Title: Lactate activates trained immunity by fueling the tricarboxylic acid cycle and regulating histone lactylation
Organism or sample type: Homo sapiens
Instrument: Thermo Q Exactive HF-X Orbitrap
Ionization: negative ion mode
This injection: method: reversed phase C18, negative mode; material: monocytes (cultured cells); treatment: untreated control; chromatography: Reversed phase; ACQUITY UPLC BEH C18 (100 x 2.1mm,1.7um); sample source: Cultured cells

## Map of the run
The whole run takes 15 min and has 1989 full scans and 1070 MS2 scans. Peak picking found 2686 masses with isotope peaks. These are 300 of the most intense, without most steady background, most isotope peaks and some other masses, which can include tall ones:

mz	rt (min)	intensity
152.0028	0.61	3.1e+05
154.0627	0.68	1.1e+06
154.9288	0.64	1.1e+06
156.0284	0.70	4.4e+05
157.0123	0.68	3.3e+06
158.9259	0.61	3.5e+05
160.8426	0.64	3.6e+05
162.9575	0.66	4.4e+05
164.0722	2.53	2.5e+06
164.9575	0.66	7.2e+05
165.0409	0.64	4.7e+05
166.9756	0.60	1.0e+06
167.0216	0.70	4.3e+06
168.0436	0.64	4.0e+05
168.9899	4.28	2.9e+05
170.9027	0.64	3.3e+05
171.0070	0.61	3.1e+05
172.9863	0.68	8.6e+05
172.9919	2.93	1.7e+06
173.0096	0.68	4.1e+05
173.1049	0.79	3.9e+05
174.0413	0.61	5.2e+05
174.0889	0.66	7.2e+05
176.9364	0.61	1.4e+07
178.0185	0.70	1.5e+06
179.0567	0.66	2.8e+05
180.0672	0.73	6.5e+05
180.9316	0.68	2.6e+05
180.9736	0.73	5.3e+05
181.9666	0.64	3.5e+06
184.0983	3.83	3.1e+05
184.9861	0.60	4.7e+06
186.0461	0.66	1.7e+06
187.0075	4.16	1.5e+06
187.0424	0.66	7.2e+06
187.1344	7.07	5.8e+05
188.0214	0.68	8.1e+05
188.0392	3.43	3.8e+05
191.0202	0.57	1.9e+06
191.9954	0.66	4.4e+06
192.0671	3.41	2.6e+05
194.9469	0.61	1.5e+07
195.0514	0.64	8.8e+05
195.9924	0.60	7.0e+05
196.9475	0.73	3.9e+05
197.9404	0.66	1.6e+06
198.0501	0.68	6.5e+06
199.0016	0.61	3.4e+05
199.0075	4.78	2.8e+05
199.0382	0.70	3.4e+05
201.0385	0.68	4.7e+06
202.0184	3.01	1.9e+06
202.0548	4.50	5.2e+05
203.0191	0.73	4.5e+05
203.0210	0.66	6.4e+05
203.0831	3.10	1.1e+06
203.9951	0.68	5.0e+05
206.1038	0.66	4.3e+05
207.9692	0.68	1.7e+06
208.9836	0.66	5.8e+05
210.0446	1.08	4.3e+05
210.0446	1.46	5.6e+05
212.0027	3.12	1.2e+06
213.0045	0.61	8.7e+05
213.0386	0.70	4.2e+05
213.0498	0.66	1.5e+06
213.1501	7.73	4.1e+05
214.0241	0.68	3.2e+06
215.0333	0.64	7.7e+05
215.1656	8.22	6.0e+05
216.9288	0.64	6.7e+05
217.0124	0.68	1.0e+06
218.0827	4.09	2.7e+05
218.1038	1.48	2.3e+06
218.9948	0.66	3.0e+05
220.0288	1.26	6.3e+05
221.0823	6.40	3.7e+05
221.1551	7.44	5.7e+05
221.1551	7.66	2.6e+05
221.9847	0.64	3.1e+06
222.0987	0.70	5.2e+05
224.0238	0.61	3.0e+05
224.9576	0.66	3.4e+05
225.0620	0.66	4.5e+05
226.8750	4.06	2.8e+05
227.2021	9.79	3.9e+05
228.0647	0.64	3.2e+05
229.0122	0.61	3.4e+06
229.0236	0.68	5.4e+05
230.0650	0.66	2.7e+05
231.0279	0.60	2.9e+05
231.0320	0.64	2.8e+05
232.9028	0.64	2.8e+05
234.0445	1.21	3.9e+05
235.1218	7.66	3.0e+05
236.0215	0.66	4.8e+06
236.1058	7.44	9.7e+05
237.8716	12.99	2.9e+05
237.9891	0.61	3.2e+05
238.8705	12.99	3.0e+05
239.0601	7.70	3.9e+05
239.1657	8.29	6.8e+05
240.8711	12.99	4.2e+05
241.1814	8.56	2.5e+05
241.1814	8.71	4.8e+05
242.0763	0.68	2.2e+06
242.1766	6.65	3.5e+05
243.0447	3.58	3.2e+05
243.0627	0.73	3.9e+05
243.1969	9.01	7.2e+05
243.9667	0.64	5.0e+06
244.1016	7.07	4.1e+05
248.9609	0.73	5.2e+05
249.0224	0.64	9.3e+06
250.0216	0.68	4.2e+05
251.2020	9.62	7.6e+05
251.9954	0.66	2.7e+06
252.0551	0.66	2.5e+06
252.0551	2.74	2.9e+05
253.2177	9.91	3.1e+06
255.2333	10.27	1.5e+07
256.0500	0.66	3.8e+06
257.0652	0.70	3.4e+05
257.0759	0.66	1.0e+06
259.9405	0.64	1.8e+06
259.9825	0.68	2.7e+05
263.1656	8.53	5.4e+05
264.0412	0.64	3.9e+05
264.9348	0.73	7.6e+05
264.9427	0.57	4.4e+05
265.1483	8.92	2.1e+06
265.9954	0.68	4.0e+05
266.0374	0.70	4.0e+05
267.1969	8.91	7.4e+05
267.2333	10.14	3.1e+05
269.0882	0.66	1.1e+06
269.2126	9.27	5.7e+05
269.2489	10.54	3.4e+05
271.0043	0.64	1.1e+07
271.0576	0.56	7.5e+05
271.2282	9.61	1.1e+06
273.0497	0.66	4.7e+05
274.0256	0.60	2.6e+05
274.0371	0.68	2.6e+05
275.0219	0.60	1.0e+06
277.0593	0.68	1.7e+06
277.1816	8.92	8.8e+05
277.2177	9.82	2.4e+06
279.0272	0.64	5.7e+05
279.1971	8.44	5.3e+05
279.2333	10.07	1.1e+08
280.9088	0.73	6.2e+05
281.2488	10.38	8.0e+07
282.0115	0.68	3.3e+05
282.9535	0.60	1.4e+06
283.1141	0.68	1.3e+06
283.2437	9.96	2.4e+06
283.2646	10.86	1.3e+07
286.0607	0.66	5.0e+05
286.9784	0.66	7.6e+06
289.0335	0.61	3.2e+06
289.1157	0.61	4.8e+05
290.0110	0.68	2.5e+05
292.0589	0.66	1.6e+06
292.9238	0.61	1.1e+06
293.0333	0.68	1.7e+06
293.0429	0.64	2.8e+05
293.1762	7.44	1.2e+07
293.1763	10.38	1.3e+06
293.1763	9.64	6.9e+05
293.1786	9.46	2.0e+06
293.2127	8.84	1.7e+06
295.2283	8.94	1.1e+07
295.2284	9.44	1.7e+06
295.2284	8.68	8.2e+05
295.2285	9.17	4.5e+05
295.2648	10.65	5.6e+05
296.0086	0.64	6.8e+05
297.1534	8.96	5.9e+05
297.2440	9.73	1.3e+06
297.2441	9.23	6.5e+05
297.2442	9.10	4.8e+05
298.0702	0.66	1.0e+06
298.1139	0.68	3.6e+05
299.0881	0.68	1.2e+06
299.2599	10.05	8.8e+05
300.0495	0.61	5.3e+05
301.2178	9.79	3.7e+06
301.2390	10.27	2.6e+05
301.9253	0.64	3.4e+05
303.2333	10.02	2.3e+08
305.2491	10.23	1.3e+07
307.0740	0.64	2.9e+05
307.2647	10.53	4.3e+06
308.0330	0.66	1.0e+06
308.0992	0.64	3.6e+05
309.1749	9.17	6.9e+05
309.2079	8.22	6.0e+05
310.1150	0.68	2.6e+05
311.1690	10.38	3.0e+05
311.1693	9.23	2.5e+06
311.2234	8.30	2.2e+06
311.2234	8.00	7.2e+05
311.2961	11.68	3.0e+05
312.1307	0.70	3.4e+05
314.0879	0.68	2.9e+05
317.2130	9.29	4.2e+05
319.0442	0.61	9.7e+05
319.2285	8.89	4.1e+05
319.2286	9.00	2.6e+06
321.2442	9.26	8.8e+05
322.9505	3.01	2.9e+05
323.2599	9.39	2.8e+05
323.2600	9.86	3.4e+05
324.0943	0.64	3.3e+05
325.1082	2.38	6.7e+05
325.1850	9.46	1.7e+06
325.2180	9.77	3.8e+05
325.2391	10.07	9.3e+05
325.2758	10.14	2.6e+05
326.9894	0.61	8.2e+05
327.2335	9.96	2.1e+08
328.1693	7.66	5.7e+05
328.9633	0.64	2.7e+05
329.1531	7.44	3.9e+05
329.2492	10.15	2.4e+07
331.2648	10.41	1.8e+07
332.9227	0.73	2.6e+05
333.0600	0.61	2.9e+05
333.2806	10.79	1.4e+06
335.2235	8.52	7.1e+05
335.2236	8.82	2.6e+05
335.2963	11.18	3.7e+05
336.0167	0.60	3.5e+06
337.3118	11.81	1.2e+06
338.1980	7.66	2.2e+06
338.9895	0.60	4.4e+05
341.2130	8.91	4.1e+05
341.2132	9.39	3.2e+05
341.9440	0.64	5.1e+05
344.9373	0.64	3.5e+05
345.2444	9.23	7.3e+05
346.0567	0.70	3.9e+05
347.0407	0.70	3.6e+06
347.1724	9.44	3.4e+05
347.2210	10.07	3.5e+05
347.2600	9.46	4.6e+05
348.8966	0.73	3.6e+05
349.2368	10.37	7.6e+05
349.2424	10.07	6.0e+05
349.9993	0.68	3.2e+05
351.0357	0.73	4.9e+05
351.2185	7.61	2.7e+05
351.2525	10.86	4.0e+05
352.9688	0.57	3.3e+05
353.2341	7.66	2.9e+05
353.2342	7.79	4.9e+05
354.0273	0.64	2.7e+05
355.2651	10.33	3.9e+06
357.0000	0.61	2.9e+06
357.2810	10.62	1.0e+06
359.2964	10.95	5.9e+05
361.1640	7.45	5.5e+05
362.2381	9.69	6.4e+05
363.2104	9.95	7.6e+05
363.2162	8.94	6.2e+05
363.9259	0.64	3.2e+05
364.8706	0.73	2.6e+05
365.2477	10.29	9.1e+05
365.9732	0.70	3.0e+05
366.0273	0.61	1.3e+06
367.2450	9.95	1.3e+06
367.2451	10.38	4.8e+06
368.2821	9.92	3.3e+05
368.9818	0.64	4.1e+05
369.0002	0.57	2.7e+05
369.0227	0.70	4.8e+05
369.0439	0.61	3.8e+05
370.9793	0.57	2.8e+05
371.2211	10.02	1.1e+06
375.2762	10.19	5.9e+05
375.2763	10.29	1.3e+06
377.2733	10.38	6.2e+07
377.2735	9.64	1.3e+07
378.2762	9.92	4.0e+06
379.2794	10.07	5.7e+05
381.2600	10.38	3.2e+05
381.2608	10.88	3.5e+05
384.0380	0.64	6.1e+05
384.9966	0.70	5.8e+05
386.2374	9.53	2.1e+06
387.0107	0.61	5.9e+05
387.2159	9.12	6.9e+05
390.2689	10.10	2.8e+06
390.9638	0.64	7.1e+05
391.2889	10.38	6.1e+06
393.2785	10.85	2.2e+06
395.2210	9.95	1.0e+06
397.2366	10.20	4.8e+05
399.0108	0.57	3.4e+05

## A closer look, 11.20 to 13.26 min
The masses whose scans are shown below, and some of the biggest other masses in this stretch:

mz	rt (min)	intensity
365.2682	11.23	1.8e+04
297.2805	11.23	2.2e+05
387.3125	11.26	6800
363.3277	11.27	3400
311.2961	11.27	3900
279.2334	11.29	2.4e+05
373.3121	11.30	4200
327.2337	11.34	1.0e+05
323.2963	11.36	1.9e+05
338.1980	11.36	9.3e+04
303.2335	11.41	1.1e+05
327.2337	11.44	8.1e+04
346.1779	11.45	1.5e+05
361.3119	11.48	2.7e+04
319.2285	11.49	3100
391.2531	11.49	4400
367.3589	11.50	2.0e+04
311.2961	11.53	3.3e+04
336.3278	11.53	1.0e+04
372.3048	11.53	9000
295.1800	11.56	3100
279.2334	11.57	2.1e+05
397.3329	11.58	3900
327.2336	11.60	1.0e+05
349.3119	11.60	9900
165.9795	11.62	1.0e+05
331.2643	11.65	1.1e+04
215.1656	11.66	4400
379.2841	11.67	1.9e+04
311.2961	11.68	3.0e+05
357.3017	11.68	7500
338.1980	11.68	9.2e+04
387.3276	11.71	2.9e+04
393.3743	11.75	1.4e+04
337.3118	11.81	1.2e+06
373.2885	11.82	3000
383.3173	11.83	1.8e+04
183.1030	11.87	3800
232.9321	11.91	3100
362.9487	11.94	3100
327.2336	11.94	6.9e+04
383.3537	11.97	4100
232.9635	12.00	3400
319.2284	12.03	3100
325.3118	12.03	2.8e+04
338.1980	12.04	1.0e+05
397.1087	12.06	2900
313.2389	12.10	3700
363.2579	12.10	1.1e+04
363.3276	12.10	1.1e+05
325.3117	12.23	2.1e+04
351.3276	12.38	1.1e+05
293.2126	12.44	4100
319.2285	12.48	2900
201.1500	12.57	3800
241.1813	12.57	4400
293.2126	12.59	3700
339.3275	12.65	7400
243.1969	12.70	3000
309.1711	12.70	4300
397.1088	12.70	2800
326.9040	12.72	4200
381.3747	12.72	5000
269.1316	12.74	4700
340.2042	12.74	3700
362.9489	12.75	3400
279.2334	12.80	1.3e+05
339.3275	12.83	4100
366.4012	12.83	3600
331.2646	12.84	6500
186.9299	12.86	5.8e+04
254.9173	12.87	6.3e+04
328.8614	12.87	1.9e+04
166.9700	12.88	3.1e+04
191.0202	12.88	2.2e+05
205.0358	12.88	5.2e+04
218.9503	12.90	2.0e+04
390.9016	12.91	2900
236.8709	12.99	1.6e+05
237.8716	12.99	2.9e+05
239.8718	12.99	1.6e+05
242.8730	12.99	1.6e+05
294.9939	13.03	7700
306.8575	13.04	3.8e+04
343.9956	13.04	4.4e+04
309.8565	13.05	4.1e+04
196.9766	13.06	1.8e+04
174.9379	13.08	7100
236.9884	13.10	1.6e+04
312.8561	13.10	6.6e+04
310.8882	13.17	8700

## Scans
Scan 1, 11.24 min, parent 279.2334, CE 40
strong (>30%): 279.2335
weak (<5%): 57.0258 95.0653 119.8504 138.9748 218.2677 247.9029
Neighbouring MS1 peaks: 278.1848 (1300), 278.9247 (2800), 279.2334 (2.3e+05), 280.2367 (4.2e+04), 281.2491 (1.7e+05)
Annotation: Tentative composition C18H31O2-.

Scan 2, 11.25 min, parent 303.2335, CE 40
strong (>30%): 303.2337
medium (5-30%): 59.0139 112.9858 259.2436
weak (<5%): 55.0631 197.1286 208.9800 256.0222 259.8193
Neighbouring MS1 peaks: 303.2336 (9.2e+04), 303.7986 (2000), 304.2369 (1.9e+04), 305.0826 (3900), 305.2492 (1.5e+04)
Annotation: C20H31O2-; most likely C20H32O2 as [M-H]-. No structure assigned.

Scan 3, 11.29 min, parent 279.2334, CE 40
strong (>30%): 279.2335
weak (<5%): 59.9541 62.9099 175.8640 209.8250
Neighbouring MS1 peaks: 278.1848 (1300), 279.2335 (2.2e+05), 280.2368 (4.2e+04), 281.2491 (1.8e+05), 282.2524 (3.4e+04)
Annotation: Tentative composition C18H31O2-.

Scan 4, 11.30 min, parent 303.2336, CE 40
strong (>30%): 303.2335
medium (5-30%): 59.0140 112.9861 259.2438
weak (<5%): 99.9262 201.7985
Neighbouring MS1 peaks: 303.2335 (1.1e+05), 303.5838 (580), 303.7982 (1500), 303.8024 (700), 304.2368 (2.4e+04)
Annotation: The ion is C20H31O2-.

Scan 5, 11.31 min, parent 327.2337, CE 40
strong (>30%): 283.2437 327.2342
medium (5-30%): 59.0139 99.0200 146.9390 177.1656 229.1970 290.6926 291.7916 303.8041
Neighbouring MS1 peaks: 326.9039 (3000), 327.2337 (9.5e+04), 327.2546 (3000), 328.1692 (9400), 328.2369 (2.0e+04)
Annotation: Lipid FA 22:6 (C22H32O2, [M-H]-); chains and positions are not fixed.
Peaks:
327.2342 C22H31O2- (precursor)
283.2437 C21H31- loss of CO2
229.1970 C17H25- loss of C5H6O2
177.1656 C13H21-
59.0139 C2H3O2-

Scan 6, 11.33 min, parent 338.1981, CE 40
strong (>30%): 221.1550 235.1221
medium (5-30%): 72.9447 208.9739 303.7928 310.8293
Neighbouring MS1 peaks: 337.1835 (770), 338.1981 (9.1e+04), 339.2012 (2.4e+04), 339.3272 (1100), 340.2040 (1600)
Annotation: The ion is C18H28NO5-. This scan alone may not settle the call.
Peaks:
235.1221 C13H17NO3-•
221.1550 C14H21O2-

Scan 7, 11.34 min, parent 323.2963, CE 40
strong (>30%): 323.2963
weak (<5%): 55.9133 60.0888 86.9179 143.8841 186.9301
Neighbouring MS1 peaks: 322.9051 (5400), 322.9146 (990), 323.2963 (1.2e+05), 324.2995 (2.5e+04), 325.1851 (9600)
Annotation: Tentative composition C21H39O2-.

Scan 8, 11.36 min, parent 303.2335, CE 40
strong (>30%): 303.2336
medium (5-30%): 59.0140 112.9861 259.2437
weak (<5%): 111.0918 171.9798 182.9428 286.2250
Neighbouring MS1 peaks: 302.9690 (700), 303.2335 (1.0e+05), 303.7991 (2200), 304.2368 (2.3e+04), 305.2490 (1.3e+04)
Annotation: C20H31O2-; most likely C20H32O2 as [M-H]-. No structure assigned.

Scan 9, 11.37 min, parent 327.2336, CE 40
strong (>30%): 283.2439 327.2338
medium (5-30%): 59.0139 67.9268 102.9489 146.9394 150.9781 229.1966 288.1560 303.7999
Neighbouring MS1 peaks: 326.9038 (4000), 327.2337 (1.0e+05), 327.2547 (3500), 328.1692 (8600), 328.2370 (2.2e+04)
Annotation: Tentative composition C22H31O2-. This scan alone may not settle the call.
Peaks:
327.2338 C22H31O2- (precursor)
283.2439 C21H31- loss of CO2
229.1966 C17H25- loss of C5H6O2
59.0139 C2H3O2-

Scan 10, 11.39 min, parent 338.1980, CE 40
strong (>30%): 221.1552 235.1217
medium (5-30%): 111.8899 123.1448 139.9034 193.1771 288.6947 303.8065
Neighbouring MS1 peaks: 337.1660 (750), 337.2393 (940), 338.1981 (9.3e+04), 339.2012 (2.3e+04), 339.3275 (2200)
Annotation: The ion is C18H28NO5-. This scan alone may not settle the call.
Peaks:
235.1217 C13H17NO3-•
221.1552 C14H21O2-

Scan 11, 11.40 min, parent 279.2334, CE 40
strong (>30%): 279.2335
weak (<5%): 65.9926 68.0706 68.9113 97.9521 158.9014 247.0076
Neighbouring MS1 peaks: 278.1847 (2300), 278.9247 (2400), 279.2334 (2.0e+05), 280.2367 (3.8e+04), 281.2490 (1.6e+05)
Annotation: Tentative composition C18H31O2-.

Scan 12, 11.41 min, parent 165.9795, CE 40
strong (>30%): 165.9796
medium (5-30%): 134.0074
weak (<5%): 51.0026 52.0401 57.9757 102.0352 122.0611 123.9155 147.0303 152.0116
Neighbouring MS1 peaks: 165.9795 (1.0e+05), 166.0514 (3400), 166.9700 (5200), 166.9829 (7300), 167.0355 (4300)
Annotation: Tentatively 2-Mercaptobenzothiazole, Sc1nc2ccccc2s1 (C7H5NS2, [M-H]-).
Peaks:
165.9796 C7H4NS2- (precursor)
134.0074 C7H4NS- loss of S
102.0352 C7H4N- loss of S2
57.9757 CNS-
Candidates for C7H5NS2 [M-H]-, with the chance of each:
2-Mercaptobenzothiazole, Sc1nc2ccccc2s1 (0.54)
none of these (0.46)

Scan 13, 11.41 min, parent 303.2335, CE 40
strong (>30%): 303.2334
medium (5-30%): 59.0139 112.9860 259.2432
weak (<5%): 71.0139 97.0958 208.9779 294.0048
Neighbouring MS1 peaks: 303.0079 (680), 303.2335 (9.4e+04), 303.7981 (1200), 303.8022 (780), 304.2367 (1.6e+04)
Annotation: The ion is C20H31O2-.

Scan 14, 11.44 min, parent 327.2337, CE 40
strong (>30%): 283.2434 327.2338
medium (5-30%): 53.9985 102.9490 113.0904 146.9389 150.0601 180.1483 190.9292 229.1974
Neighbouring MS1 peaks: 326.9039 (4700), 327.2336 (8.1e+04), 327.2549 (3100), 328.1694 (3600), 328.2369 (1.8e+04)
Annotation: C22H31O2-; most likely C22H32O2 as [M-H]-. No structure assigned.

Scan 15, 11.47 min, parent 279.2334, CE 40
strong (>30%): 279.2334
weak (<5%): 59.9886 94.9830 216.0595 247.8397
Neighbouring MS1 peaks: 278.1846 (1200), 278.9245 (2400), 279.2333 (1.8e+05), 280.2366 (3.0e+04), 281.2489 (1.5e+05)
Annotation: Tentative composition C18H31O2-.

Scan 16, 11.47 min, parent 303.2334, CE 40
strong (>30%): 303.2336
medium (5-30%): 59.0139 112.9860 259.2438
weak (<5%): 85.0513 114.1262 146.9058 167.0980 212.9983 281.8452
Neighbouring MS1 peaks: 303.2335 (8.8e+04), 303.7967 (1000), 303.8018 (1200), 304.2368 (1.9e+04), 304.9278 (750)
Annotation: The ion is C20H31O2-.

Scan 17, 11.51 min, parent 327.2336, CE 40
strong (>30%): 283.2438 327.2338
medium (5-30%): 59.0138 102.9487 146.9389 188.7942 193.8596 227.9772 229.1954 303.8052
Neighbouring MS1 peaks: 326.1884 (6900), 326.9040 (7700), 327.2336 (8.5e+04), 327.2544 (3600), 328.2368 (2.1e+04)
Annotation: C22H31O2-; most likely C22H32O2 as [M-H]-. No structure assigned.

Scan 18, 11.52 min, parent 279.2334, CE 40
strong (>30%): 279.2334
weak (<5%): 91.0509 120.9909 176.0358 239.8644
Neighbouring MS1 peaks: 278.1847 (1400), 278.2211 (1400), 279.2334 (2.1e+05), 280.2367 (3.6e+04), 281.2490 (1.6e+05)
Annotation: Tentative composition C18H31O2-.

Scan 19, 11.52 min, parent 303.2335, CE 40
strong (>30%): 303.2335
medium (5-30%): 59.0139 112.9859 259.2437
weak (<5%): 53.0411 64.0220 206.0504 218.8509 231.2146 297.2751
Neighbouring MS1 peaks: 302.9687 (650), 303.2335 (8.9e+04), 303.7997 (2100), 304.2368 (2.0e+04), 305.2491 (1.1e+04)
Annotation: Tentative composition C20H31O2-.

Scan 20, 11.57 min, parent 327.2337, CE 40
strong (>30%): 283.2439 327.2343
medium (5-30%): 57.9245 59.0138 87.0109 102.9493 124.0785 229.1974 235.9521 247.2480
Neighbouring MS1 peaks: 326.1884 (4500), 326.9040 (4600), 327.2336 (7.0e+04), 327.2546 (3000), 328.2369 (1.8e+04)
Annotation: Tentatively the lipid FA 22:6 (C22H32O2, [M-H]-). This scan alone may not settle the call.
Peaks:
327.2343 C22H31O2- (precursor)
283.2439 C21H31- loss of CO2
229.1974 C17H25- loss of C5H6O2
59.0138 C2H3O2-

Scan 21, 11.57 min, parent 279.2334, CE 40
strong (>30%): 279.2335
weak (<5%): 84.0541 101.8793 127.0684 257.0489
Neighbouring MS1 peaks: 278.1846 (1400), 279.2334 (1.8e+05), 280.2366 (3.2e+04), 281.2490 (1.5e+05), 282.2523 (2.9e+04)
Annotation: Tentative composition C18H31O2-.

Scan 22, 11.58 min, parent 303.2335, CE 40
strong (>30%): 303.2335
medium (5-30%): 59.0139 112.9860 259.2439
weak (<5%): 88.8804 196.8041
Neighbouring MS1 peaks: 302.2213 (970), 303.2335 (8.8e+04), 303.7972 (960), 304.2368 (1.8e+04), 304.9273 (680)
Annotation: C20H31O2-; most likely C20H32O2 as [M-H]-. No structure assigned.

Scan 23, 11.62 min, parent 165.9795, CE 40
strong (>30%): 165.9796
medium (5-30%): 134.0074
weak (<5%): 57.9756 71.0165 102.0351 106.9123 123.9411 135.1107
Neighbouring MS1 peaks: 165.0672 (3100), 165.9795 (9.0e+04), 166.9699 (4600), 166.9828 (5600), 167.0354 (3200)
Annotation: Tentatively 2-Mercaptobenzothiazole, Sc1nc2ccccc2s1 (C7H5NS2, [M-H]-).
Peaks:
165.9796 C7H4NS2- (precursor)
134.0074 C7H4NS- loss of S
102.0351 C7H4N- loss of S2
57.9756 CNS-
Candidates for C7H5NS2 [M-H]-, with the chance of each:
2-Mercaptobenzothiazole, Sc1nc2ccccc2s1 (0.55)
none of these (0.45)

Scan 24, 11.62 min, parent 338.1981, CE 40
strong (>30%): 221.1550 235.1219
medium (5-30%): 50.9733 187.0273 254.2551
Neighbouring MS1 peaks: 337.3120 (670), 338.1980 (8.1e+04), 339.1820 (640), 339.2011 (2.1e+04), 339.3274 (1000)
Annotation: Tentative composition C18H28NO5-.
Peaks:
235.1219 C13H17NO3-•
221.1550 C14H21O2-

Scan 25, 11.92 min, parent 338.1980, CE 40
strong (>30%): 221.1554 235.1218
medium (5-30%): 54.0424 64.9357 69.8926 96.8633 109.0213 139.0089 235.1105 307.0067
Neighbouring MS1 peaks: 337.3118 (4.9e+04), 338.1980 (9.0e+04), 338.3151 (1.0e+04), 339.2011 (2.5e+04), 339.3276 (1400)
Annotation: Tentative composition C18H28NO5-.
Peaks:
235.1218 C13H17NO3-•
221.1554 C14H21O2-

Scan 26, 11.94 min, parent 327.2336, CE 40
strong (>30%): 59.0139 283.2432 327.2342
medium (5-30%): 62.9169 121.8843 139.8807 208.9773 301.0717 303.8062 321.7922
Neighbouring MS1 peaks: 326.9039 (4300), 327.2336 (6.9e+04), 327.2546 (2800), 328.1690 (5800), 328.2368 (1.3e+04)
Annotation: The ion is C22H31O2-. This scan alone may not settle the call.

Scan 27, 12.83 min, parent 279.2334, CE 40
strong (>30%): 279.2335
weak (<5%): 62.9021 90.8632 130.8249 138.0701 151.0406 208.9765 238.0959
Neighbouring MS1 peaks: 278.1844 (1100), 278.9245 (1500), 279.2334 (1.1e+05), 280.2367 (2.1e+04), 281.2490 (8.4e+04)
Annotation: Tentative composition C18H31O2-. This scan alone may not settle the call.

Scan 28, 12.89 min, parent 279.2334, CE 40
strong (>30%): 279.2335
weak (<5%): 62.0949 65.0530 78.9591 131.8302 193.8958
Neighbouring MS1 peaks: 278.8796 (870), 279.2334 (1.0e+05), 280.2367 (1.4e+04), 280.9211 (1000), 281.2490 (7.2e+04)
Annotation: Tentative composition C18H31O2-.

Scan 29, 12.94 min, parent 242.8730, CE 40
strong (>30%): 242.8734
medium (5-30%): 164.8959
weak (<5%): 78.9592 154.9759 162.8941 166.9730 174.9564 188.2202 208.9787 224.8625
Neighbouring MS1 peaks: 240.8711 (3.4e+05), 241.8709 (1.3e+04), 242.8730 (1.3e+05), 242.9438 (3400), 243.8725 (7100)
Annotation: Likely inorganic or metal-containing ion. This scan alone may not settle the call.

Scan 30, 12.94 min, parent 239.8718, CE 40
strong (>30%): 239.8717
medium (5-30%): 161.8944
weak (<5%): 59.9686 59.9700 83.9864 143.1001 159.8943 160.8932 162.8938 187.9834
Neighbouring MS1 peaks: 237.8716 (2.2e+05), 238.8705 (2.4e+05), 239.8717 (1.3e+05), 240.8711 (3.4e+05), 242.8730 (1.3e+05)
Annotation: Likely inorganic or metal-containing ion.

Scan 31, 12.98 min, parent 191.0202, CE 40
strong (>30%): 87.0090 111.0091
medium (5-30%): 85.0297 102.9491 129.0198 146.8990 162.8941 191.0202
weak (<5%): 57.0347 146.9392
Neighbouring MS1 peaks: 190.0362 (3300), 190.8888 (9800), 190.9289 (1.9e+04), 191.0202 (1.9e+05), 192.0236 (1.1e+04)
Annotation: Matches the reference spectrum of Citric acid. Formula C6H8O7, ion [M-H]-, structure O=C(O)CC(O)(CC(=O)O)C(=O)O.
Peaks:
191.0202 C6H7O7- (precursor)
129.0198 C5H5O4- loss of CH2O3
111.0091 C5H3O3- loss of CH4O4
87.0090 C3H3O3-
85.0297 C4H5O2-
57.0347 C3H5O-

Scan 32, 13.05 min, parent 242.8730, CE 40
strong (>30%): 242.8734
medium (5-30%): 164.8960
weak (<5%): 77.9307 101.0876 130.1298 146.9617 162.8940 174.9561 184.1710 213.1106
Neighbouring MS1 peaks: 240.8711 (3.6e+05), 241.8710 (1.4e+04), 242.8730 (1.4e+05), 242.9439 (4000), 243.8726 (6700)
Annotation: Likely inorganic or metal-containing ion.

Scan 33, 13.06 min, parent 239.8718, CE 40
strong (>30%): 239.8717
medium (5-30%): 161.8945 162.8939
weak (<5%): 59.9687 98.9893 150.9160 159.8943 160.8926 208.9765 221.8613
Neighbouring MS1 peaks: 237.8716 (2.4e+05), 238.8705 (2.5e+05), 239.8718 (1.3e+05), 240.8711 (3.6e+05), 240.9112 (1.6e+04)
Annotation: Likely inorganic or metal-containing ion.

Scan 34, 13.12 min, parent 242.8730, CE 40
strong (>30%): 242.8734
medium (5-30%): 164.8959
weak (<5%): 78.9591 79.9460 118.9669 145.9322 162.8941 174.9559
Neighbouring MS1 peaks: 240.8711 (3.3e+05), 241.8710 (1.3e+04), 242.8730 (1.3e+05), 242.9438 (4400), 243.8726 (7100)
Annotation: Likely inorganic or metal-containing ion.

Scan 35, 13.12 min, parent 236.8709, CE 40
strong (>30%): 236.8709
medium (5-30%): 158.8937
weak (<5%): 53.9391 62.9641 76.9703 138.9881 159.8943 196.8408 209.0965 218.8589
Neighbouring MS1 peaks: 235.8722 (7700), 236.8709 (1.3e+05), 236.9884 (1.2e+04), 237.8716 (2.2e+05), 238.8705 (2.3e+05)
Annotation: Likely inorganic or metal-containing ion.

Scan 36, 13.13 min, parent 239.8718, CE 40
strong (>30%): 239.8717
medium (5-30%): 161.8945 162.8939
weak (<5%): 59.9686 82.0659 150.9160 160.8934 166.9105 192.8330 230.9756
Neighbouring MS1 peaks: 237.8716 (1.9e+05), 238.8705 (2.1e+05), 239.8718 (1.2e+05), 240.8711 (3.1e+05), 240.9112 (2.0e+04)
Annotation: Likely inorganic or metal-containing ion.

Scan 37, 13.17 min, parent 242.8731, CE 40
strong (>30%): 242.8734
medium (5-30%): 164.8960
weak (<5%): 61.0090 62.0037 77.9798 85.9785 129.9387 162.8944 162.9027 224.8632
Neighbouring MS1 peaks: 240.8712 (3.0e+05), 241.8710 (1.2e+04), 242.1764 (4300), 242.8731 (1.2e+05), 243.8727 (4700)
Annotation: Likely inorganic or metal-containing ion. This scan alone may not settle the call.

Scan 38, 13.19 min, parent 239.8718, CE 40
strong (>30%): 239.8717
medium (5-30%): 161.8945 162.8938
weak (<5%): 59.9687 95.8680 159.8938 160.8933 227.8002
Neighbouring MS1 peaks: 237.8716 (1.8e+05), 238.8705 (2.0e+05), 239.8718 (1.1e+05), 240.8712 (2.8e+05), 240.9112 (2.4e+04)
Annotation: Likely inorganic or metal-containing ion.

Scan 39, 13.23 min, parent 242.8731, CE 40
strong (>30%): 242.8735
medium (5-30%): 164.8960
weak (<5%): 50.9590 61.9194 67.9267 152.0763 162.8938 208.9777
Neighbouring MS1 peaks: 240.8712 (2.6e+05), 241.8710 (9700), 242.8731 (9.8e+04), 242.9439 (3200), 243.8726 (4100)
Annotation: Likely inorganic or metal-containing ion.

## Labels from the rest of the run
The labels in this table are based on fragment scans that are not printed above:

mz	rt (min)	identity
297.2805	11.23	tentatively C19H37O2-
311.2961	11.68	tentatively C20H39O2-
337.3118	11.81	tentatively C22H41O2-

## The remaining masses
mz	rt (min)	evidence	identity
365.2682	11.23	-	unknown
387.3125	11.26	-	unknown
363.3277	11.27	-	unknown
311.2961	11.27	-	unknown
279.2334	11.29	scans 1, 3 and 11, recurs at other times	tentatively C18H31O2- (perhaps background, or a peak's tail)
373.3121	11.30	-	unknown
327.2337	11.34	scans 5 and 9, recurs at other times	FA 22:6, C22H32O2 [M-H]- (perhaps background, or a peak's tail)
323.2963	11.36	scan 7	tentatively C21H39O2-
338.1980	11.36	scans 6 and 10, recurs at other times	probably C18H28NO5- (perhaps background, or a peak's tail)
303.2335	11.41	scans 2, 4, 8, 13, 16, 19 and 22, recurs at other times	probably C20H32O2 [M-H]- (perhaps background, or a peak's tail)
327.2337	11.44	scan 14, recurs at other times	probably C22H32O2 [M-H]- (perhaps background, or a peak's tail)
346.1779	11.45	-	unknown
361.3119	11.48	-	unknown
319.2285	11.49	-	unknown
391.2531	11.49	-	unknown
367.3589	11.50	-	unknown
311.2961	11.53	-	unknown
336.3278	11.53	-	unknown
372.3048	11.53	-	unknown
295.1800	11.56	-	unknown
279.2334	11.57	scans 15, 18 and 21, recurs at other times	tentatively C18H31O2- (perhaps background, or a peak's tail)
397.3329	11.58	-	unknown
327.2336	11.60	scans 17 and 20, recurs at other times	tentatively FA 22:6, C22H32O2 [M-H]- (perhaps background, or a peak's tail)
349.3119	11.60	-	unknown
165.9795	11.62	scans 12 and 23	tentatively 2-Mercaptobenzothiazole, C7H5NS2 [M-H]-, usually a lab contaminant
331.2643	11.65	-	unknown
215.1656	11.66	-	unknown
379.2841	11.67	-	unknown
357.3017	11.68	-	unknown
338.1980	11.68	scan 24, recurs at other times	tentatively C18H28NO5- (perhaps background, or a peak's tail)
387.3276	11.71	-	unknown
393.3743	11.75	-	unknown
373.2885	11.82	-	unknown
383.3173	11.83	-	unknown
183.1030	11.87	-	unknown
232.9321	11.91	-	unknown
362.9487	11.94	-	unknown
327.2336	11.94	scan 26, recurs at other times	probably C22H31O2- (perhaps background, or a peak's tail)
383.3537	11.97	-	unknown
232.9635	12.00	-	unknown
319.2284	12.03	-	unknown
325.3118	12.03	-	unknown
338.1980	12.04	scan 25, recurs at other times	tentatively C18H28NO5- (perhaps background, or a peak's tail)
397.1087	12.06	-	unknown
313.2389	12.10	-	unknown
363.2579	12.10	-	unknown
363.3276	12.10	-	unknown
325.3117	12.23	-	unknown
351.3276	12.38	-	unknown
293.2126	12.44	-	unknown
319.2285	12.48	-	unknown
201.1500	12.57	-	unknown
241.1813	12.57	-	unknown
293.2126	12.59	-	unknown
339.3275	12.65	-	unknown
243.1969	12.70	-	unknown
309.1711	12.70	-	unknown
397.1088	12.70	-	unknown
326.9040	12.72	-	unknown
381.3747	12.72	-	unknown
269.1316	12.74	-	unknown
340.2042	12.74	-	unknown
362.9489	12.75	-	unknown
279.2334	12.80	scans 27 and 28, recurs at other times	tentatively C18H31O2- (perhaps background, or a peak's tail)
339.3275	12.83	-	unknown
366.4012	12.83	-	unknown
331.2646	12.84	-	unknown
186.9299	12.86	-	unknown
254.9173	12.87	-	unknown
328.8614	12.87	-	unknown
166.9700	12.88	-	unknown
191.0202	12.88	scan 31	putatively Citric acid, C6H8O7 [M-H]-
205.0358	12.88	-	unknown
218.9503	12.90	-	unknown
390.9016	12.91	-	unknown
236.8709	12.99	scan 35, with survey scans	probably an isotope peak of 234.8726
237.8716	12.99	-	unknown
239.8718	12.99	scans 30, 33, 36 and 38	probably an inorganic or metal-containing ion
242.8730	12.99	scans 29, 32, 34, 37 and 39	probably an inorganic or metal-containing ion
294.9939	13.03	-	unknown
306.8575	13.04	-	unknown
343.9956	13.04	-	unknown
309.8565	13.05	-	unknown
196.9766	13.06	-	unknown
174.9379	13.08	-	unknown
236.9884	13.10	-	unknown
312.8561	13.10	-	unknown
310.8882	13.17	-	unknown